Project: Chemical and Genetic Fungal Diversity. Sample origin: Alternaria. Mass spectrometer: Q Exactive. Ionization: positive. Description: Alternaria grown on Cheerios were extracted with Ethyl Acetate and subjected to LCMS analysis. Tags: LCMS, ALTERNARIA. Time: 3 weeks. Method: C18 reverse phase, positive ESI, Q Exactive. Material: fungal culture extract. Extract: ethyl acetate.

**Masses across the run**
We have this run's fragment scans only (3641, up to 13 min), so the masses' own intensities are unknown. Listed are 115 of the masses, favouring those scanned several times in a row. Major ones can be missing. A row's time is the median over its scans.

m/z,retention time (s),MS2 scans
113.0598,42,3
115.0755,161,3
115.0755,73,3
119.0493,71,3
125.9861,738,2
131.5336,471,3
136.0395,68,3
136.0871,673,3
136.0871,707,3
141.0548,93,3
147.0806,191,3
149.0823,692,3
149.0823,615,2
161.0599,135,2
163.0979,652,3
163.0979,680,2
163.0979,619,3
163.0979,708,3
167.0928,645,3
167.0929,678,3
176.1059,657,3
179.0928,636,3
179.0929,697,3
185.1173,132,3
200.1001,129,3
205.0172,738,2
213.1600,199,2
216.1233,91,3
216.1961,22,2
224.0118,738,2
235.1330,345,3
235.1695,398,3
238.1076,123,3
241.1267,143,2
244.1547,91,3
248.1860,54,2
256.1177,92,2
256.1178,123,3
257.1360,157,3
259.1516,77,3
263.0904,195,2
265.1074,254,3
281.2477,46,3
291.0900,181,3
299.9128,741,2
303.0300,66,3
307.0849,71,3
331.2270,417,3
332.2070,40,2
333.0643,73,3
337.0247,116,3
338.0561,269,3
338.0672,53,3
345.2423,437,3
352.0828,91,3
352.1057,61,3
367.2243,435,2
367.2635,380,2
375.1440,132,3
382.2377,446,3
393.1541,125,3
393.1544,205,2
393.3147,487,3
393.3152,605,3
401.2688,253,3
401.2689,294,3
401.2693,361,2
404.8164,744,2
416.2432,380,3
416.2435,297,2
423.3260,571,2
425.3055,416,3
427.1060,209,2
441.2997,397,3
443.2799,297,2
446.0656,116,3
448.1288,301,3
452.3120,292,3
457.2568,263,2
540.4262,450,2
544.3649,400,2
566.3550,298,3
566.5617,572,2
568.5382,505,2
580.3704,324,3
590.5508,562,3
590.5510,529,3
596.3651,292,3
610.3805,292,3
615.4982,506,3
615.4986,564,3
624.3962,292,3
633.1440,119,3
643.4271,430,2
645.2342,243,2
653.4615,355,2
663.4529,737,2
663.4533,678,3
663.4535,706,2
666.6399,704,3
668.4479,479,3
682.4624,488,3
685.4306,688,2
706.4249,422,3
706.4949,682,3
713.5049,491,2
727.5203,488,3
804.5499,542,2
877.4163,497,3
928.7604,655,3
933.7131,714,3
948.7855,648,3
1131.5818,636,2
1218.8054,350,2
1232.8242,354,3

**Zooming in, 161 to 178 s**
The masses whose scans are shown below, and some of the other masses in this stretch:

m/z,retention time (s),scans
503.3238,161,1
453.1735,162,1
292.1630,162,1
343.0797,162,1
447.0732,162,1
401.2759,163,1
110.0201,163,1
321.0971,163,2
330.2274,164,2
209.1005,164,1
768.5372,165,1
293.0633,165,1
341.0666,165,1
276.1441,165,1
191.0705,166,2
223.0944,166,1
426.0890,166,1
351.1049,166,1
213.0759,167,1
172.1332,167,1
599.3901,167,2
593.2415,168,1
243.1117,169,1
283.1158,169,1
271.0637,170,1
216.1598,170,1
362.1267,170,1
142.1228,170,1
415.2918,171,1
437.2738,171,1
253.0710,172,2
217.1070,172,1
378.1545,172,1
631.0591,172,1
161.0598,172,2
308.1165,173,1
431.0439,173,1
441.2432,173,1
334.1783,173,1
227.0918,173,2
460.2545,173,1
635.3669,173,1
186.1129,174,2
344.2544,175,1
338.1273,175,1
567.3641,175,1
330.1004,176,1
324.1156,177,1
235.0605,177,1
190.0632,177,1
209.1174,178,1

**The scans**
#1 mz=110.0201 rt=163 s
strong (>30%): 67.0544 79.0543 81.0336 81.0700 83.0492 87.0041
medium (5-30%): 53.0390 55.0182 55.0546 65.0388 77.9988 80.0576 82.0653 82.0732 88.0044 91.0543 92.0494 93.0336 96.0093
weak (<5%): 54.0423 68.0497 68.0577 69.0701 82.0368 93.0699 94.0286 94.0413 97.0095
Small ions: 65.0388 C5H5+, 55.0182 C3H3O+.

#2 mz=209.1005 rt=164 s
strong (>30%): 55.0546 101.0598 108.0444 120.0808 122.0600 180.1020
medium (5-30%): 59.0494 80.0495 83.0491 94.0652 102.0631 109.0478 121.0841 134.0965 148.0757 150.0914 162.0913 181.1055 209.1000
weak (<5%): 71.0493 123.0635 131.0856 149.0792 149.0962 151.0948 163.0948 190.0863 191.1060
The ion is C11H14NO3+. What was isolated is the M+1 isotope of that ion.

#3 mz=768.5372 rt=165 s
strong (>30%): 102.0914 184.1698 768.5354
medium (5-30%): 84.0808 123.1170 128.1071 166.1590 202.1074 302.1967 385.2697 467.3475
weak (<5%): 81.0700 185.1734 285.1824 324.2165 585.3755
Small ions: 166.1590 C11H20N+, 128.1071 C7H14NO+, 123.1170 C9H15+, 102.0914 C5H12NO+, 84.0808 C5H10N+.

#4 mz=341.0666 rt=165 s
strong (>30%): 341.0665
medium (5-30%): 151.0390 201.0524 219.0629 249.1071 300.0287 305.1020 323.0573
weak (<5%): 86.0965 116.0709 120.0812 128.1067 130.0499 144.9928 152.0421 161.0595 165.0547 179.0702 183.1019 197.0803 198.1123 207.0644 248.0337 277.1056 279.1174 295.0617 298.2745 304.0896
Precursor loses H2O to 323.0573, CH2O2 to 295.0617. Small ions: 130.0499 C5H8NO3+, 120.0812 C8H10N+, 116.0709 C5H10NO2+, 86.0965 C5H12N+.

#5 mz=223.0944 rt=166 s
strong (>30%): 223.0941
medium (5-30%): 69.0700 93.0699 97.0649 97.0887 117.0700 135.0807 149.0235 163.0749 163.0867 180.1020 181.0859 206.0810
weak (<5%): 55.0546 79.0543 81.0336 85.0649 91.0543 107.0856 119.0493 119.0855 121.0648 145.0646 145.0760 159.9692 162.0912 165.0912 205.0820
Ion C10H16NaO4+, likely [M+Na]+ of C10H16O4; structure open.
Peak assignments:
- m/z 223.0941 C10H16NaO4+ (precursor)
- m/z 181.0859 C10H13O3+
- m/z 163.0749 C10H11O2+
- m/z 145.0646 C10H9O+
- m/z 135.0807 C9H11O+
- m/z 121.0648 C8H9O+
- m/z 119.0855 C9H11+
- m/z 119.0493 C8H7O+
- m/z 117.0700 C9H9+
- m/z 107.0856 C8H11+
- m/z 97.0649 C6H9O+
- m/z 93.0699 C7H9+
- m/z 91.0543 C7H7+
- m/z 85.0649 C5H9O+
- m/z 81.0336 C5H5O+
- m/z 79.0543 C6H7+
- m/z 69.0700 C5H9+
- m/z 55.0546 C4H7+

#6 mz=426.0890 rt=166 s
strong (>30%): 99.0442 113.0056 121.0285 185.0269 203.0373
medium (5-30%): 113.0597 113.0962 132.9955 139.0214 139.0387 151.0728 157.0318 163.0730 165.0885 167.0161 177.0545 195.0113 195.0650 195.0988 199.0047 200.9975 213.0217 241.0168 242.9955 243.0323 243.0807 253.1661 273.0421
Tentative composition C15H24NO9S2+. A better scan would help confirm this.
Peak assignments:
- m/z 273.0421 C11H13O6S+
- m/z 243.0323 C10H11O5S+
- m/z 242.9955 C9H7O6S+
- m/z 241.0168 C10H9O5S+
- m/z 213.0217 C9H9O4S+
- m/z 203.0373 C8H11O4S+
- m/z 195.0650 C10H11O4+
- m/z 195.0113 C9H7O3S+
- m/z 185.0269 C8H9O3S+
- m/z 177.0545 C10H9O3+
- m/z 167.0161 C8H7O2S+
- m/z 157.0318 C7H9O2S+
- m/z 139.0387 C7H7O3+
- m/z 139.0214 C7H7OS+
- m/z 132.9955 C4H5O3S+
- m/z 121.0285 C7H5O2+
- m/z 113.0962 C7H13O+
- m/z 113.0597 C6H9O2+
- m/z 113.0056 C5H5OS+
- m/z 99.0442 C5H7O2+

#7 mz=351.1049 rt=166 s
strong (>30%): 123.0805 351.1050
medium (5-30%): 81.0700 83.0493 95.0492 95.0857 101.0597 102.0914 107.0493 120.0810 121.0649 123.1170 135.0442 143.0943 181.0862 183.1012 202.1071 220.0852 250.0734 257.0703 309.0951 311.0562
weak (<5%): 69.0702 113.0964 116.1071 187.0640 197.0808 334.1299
Precursor loses C2H2O to 309.0951. Small ions: 123.1170 C9H15+, 123.0805 C8H11O+, 121.0649 C8H9O+, 120.0810 C8H10N+, 116.1071 C6H14NO+, 113.0964 C7H13O+, 107.0493 C7H7O+, 102.0914 C5H12NO+, 101.0597 C5H9O2+, 95.0857 C7H11+, 95.0492 C6H7O+, 83.0493 C5H7O+, 81.0700 C6H9+, 69.0702 C5H9+.

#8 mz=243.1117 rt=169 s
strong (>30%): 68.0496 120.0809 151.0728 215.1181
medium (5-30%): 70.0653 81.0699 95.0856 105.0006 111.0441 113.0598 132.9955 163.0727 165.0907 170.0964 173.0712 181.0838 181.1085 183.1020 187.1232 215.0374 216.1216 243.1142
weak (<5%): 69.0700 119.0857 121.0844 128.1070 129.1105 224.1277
Ion C14H15N2O2+, likely [M+H]+ of C14H14N2O2; structure open. Class: Carboxylic acids and derivatives.
Peak assignments:
- m/z 243.1142 C14H15N2O2+ (precursor)
- m/z 215.1181 C13H15N2O+
- m/z 187.1232 C12H15N2+
- m/z 173.0712 C10H9N2O+
- m/z 170.0964 C12H12N+
- m/z 165.0907 C10H13O2+
- m/z 120.0809 C8H10N+
- m/z 119.0857 C9H11+
- m/z 113.0598 C6H9O2+
- m/z 111.0441 C6H7O2+
- m/z 95.0856 C7H11+
- m/z 81.0699 C6H9+
- m/z 70.0653 C4H8N+
- m/z 69.0700 C5H9+
- m/z 68.0496 C4H6N+

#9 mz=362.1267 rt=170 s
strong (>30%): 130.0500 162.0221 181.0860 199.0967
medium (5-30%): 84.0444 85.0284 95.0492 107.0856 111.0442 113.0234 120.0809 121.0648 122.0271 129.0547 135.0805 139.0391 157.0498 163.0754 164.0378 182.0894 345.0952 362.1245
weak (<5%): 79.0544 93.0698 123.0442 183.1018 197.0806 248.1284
The ion is C15H24NO7S+. Class: Carboxylic acids and derivatives.
Peak assignments:
- m/z 362.1245 C15H24NO7S+ (precursor)
- m/z 199.0967 C10H15O4+
- m/z 197.0806 C10H13O4+
- m/z 181.0860 C10H13O3+
- m/z 164.0378 C5H10NO3S+
- m/z 163.0754 C10H11O2+
- m/z 162.0221 C5H8NO3S+
- m/z 157.0498 C7H9O4+
- m/z 139.0391 C7H7O3+
- m/z 135.0805 C9H11O+
- m/z 130.0500 C5H8NO3+
- m/z 129.0547 C6H9O3+
- m/z 122.0271 C3H8NO2S+
- m/z 121.0648 C8H9O+
- m/z 120.0809 C8H10N+
- m/z 113.0234 C5H5O3+
- m/z 111.0442 C6H7O2+
- m/z 107.0856 C8H11+
- m/z 95.0492 C6H7O+
- m/z 93.0698 C7H9+
- m/z 85.0284 C4H5O2+
- m/z 84.0444 C4H6NO+

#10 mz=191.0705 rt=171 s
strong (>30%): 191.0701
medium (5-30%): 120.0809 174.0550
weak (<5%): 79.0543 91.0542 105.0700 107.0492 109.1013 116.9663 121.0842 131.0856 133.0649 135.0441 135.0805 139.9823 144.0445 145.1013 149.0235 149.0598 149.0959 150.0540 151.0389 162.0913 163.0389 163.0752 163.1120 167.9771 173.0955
Small ions: 131.0856 C10H11+, 107.0492 C7H7O+.

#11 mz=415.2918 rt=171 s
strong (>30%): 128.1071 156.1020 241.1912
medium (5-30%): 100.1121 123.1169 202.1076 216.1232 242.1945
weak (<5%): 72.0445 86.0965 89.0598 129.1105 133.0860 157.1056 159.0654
Small ions: 156.1020 C8H14NO2+, 128.1071 C7H14NO+, 123.1169 C9H15+, 100.1121 C6H14N+. Candidate ion formulas, none certain: C20H39N4O5+, score 0.43.

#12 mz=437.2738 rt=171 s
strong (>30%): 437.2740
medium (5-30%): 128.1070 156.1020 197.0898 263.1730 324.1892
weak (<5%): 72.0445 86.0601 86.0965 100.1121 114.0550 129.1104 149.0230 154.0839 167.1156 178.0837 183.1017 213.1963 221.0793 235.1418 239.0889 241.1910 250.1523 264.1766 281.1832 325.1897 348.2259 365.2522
Tentative composition C20H38N4NaO5+.
Peak assignments:
- m/z 437.2740 C20H38N4NaO5+ (precursor)
- m/z 348.2259 C17H31N3NaO3+
- m/z 324.1892 C14H27N3NaO4+
- m/z 263.1730 C13H24N2NaO2+
- m/z 241.1910 C13H25N2O2+
- m/z 239.0889 C10H16NaO5+
- m/z 235.1418 C11H20N2NaO2+
- m/z 197.0898 C7H14N2NaO3+
- m/z 183.1017 C10H15O3+
- m/z 167.1156 C7H16N2NaO+
- m/z 156.1020 C8H14NO2+
- m/z 154.0839 C6H13NNaO2+
- m/z 128.1070 C7H14NO+
- m/z 100.1121 C6H14N+
- m/z 86.0965 C5H12N+
- m/z 72.0445 C3H6NO+

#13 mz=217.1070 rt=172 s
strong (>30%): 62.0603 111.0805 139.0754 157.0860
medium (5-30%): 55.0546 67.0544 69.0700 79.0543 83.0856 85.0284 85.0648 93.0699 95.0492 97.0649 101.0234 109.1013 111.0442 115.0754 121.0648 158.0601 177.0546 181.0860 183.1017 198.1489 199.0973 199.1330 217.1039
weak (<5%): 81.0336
Ion C10H17O5+, likely [M+H]+ of C10H16O5; structure open.
Peak assignments:
- m/z 199.0973 C10H15O4+
- m/z 181.0860 C10H13O3+
- m/z 157.0860 C8H13O3+
- m/z 139.0754 C8H11O2+
- m/z 121.0648 C8H9O+
- m/z 115.0754 C6H11O2+
- m/z 111.0805 C7H11O+
- m/z 111.0442 C6H7O2+
- m/z 109.1013 C8H13+
- m/z 101.0234 C4H5O3+
- m/z 97.0649 C6H9O+
- m/z 95.0492 C6H7O+
- m/z 93.0699 C7H9+
- m/z 85.0648 C5H9O+
- m/z 85.0284 C4H5O2+
- m/z 83.0856 C6H11+
- m/z 81.0336 C5H5O+
- m/z 79.0543 C6H7+
- m/z 69.0700 C5H9+
- m/z 67.0544 C5H7+
- m/z 55.0546 C4H7+

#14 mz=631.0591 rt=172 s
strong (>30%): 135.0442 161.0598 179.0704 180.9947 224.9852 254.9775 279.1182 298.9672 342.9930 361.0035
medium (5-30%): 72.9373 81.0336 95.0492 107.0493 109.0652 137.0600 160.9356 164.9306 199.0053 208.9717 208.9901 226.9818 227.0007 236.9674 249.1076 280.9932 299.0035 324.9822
Small ions: 109.0652 C7H9O+, 107.0493 C7H7O+, 95.0492 C6H7O+, 81.0336 C5H5O+.

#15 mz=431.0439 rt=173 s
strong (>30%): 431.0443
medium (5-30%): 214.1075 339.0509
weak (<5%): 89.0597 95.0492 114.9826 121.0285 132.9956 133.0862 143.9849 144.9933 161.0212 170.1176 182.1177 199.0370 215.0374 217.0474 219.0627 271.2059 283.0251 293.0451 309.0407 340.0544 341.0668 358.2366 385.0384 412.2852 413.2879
Ion C15H20NaO9S2+, likely [M+Na]+ of C15H20O9S2; structure open.
Peak assignments:
- m/z 431.0443 C15H20NaO9S2+ (precursor)
- m/z 385.0384 C14H18NaO7S2+
- m/z 341.0668 C13H18NaO7S+
- m/z 339.0509 C13H16NaO7S+
- m/z 309.0407 C12H14NaO6S+
- m/z 293.0451 C12H14NaO5S+
- m/z 283.0251 C10H12NaO6S+
- m/z 219.0627 C10H12NaO4+
- m/z 217.0474 C10H10NaO4+
- m/z 215.0374 C9H11O4S+
- m/z 199.0370 C10H8NaO3+
- m/z 161.0212 C7H6NaO3+
- m/z 144.9933 C3H6NaO3S+
- m/z 133.0862 C6H13O3+
- m/z 132.9956 C4H5O3S+
- m/z 121.0285 C7H5O2+
- m/z 114.9826 C2H4NaO2S+
- m/z 95.0492 C6H7O+
- m/z 89.0597 C4H9O2+

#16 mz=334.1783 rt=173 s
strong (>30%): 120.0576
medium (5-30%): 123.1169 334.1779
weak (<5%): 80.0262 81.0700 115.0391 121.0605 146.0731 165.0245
Ion C16H29ClNO4+, likely [M+H]+ of C16H28ClNO4; structure open.
Possible structures for C16H28ClNO4 [M+H]+ (probability):
- 14% CC1(C)CC(OC(=O)CCCC(=O)O)CC(C)(C)N1CCCl (in silico)
- 86% none of these
Peak assignments:
- m/z 334.1779 C16H29ClNO4+ (precursor)
- m/z 123.1169 C9H15+
- m/z 120.0576 C5H11ClN+
- m/z 81.0700 C6H9+

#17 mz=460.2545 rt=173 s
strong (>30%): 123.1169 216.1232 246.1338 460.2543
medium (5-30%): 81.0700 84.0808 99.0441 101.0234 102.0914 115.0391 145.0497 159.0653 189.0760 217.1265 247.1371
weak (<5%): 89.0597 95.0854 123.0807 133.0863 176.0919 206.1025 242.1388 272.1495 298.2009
Tentative composition C22H38NO9+.
Peak assignments:
- m/z 460.2543 C22H38NO9+ (precursor)
- m/z 246.1338 C11H20NO5+
- m/z 242.1388 C12H20NO4+
- m/z 216.1232 C10H18NO4+
- m/z 189.0760 C8H13O5+
- m/z 176.0919 C7H14NO4+
- m/z 159.0653 C7H11O4+
- m/z 145.0497 C6H9O4+
- m/z 123.1169 C9H15+
- m/z 115.0391 C5H7O3+
- m/z 102.0914 C5H12NO+
- m/z 101.0234 C4H5O3+
- m/z 99.0441 C5H7O2+
- m/z 89.0597 C4H9O2+
- m/z 84.0808 C5H10N+
- m/z 81.0700 C6H9+

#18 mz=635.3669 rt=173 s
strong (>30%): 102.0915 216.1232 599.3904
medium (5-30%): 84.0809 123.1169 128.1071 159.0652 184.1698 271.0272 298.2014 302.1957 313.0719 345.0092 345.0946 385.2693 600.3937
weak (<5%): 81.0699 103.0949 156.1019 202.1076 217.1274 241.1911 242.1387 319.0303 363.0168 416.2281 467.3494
Precursor loses HCl to 599.3904. Small ions: 128.1071 C7H14NO+, 123.1169 C9H15+, 102.0915 C5H12NO+, 84.0809 C5H10N+.

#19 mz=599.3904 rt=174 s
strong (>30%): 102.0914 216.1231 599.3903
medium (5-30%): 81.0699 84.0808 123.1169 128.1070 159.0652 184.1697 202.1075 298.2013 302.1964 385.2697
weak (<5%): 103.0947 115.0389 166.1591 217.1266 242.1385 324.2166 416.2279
Candidate ion formulas, none certain: C31H55N2O9+, score 0.56. If C31H55N2O9+: fragments: 385.2697 C20H37N2O5+, 302.1964 C15H28NO5+, 298.2013 C16H28NO4+, 216.1231 C10H18NO4+, 202.1075 C9H16NO4+, 184.1697 C11H22NO+, 159.0652 C7H11O4+, 128.1070 C7H14NO+, 123.1169 C9H15+, 102.0914 C5H12NO+, 84.0808 C5H10N+, 81.0699 C6H9+.

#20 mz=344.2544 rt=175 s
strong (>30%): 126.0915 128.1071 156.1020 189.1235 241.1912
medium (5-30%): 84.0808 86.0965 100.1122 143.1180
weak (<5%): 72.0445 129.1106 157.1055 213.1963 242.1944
Tentative composition C17H34N3O4+.
Peak assignments:
- m/z 241.1912 C13H25N2O2+
- m/z 189.1235 C8H17N2O3+
- m/z 156.1020 C8H14NO2+
- m/z 143.1180 C7H15N2O+
- m/z 128.1071 C7H14NO+
- m/z 126.0915 C7H12NO+
- m/z 100.1122 C6H14N+
- m/z 86.0965 C5H12N+
- m/z 84.0808 C5H10N+
- m/z 72.0445 C3H6NO+

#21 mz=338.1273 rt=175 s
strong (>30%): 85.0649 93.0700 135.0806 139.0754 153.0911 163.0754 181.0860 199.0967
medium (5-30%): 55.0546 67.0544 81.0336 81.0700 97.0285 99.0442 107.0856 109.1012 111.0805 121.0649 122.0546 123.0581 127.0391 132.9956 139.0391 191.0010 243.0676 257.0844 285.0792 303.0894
Ion C13H24NO7S+, likely [M+NH4]+ of C13H20O7S; structure open.
Peak assignments:
- m/z 303.0894 C13H19O6S+
- m/z 285.0792 C13H17O5S+
- m/z 257.0844 C12H17O4S+
- m/z 199.0967 C10H15O4+
- m/z 191.0010 C6H7O5S+
- m/z 181.0860 C10H13O3+
- m/z 163.0754 C10H11O2+
- m/z 153.0911 C9H13O2+
- m/z 139.0754 C8H11O2+
- m/z 139.0391 C7H7O3+
- m/z 135.0806 C9H11O+
- m/z 132.9956 C4H5O3S+
- m/z 127.0391 C6H7O3+
- m/z 121.0649 C8H9O+
- m/z 111.0805 C7H11O+
- m/z 109.1012 C8H13+
- m/z 107.0856 C8H11+
- m/z 99.0442 C5H7O2+
- m/z 97.0285 C5H5O2+
- m/z 93.0700 C7H9+
- m/z 85.0649 C5H9O+
- m/z 81.0700 C6H9+
- m/z 81.0336 C5H5O+
- m/z 67.0544 C5H7+
- m/z 55.0546 C4H7+

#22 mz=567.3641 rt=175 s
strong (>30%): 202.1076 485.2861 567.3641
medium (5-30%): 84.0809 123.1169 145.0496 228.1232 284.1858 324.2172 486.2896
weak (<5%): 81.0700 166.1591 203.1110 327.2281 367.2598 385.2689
Ion C30H51N2O8+, likely [M+H]+ of C30H50N2O8; structure open.
Peak assignments:
- m/z 567.3641 C30H51N2O8+ (precursor)
- m/z 485.2861 C24H41N2O8+
- m/z 327.2281 C17H31N2O4+
- m/z 324.2172 C18H30NO4+
- m/z 284.1858 C15H26NO4+
- m/z 228.1232 C11H18NO4+
- m/z 202.1076 C9H16NO4+
- m/z 166.1591 C11H20N+
- m/z 145.0496 C6H9O4+
- m/z 123.1169 C9H15+
- m/z 84.0809 C5H10N+
- m/z 81.0700 C6H9+

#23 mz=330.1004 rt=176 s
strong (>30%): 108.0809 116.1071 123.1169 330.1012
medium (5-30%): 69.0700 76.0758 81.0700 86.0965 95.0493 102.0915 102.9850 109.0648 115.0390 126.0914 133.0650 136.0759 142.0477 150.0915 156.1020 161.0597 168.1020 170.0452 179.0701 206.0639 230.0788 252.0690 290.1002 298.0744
Precursor loses CH4O to 298.0744. Candidate ion formulas, none certain: C14H20NO6S+, score 0.69. Top candidate: [M+H]+ of C14H19NO6S. If C14H20NO6S+: fragments: 298.0744 C13H16NO5S+, 252.0690 C12H14NO3S+, 206.0639 C11H12NOS+, 179.0701 C10H11O3+, 170.0452 C7H8NO4+, 168.1020 C9H14NO2+, 161.0597 C10H9O2+, 156.1020 C8H14NO2+, 150.0915 C9H12NO+, 136.0759 C8H10NO+, 133.0650 C9H9O+, 126.0914 C7H12NO+, 123.1169 C9H15+, 116.1071 C6H14NO+, 115.0390 C5H7O3+, 109.0648 C7H9O+, 108.0809 C7H10N+, 102.9850 C3H3O2S+, 102.0915 C5H12NO+, 95.0493 C6H7O+, 86.0965 C5H12N+, 81.0700 C6H9+, 76.0758 C3H10NO+, 69.0700 C5H9+.

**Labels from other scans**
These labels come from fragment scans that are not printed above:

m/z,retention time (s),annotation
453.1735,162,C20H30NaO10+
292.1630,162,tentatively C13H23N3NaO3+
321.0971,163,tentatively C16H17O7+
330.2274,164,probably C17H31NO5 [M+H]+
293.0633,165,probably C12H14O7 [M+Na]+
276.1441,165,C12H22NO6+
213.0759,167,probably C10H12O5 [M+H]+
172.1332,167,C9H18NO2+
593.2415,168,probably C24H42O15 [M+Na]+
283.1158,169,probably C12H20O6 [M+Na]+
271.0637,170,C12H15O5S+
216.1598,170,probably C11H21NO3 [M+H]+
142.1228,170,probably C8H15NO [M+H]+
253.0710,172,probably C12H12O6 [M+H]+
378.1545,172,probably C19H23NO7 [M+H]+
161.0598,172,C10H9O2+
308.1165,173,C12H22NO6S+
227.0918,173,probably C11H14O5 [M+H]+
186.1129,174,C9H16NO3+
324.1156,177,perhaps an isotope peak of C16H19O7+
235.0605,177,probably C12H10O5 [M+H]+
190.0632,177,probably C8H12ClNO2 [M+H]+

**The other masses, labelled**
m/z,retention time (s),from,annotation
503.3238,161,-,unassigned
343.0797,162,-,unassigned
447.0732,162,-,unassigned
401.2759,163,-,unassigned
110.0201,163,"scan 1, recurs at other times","unassigned (perhaps background, or a peak's tail)"
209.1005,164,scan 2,perhaps an isotope peak of C11H14NO3+
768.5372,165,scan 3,unassigned
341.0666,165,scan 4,unassigned
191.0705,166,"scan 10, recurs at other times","unassigned (perhaps background, or a peak's tail)"
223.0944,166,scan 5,probably C10H16O4 [M+Na]+
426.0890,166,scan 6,tentatively C15H24NO9S2+
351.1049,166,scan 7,unassigned
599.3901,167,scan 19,unassigned
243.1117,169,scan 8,probably C14H14N2O2 [M+H]+
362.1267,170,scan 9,C15H24NO7S+
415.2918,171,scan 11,unassigned
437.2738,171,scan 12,tentatively C20H38N4NaO5+
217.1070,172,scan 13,probably C10H16O5 [M+H]+
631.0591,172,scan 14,unassigned
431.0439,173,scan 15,probably C15H20O9S2 [M+Na]+
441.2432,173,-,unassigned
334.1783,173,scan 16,probably C16H28ClNO4 [M+H]+
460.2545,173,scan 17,tentatively C22H38NO9+
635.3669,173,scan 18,unassigned
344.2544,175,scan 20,tentatively C17H34N3O4+
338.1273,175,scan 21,probably C13H20O7S [M+NH4]+
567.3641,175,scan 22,probably C30H50N2O8 [M+H]+
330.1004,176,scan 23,unassigned
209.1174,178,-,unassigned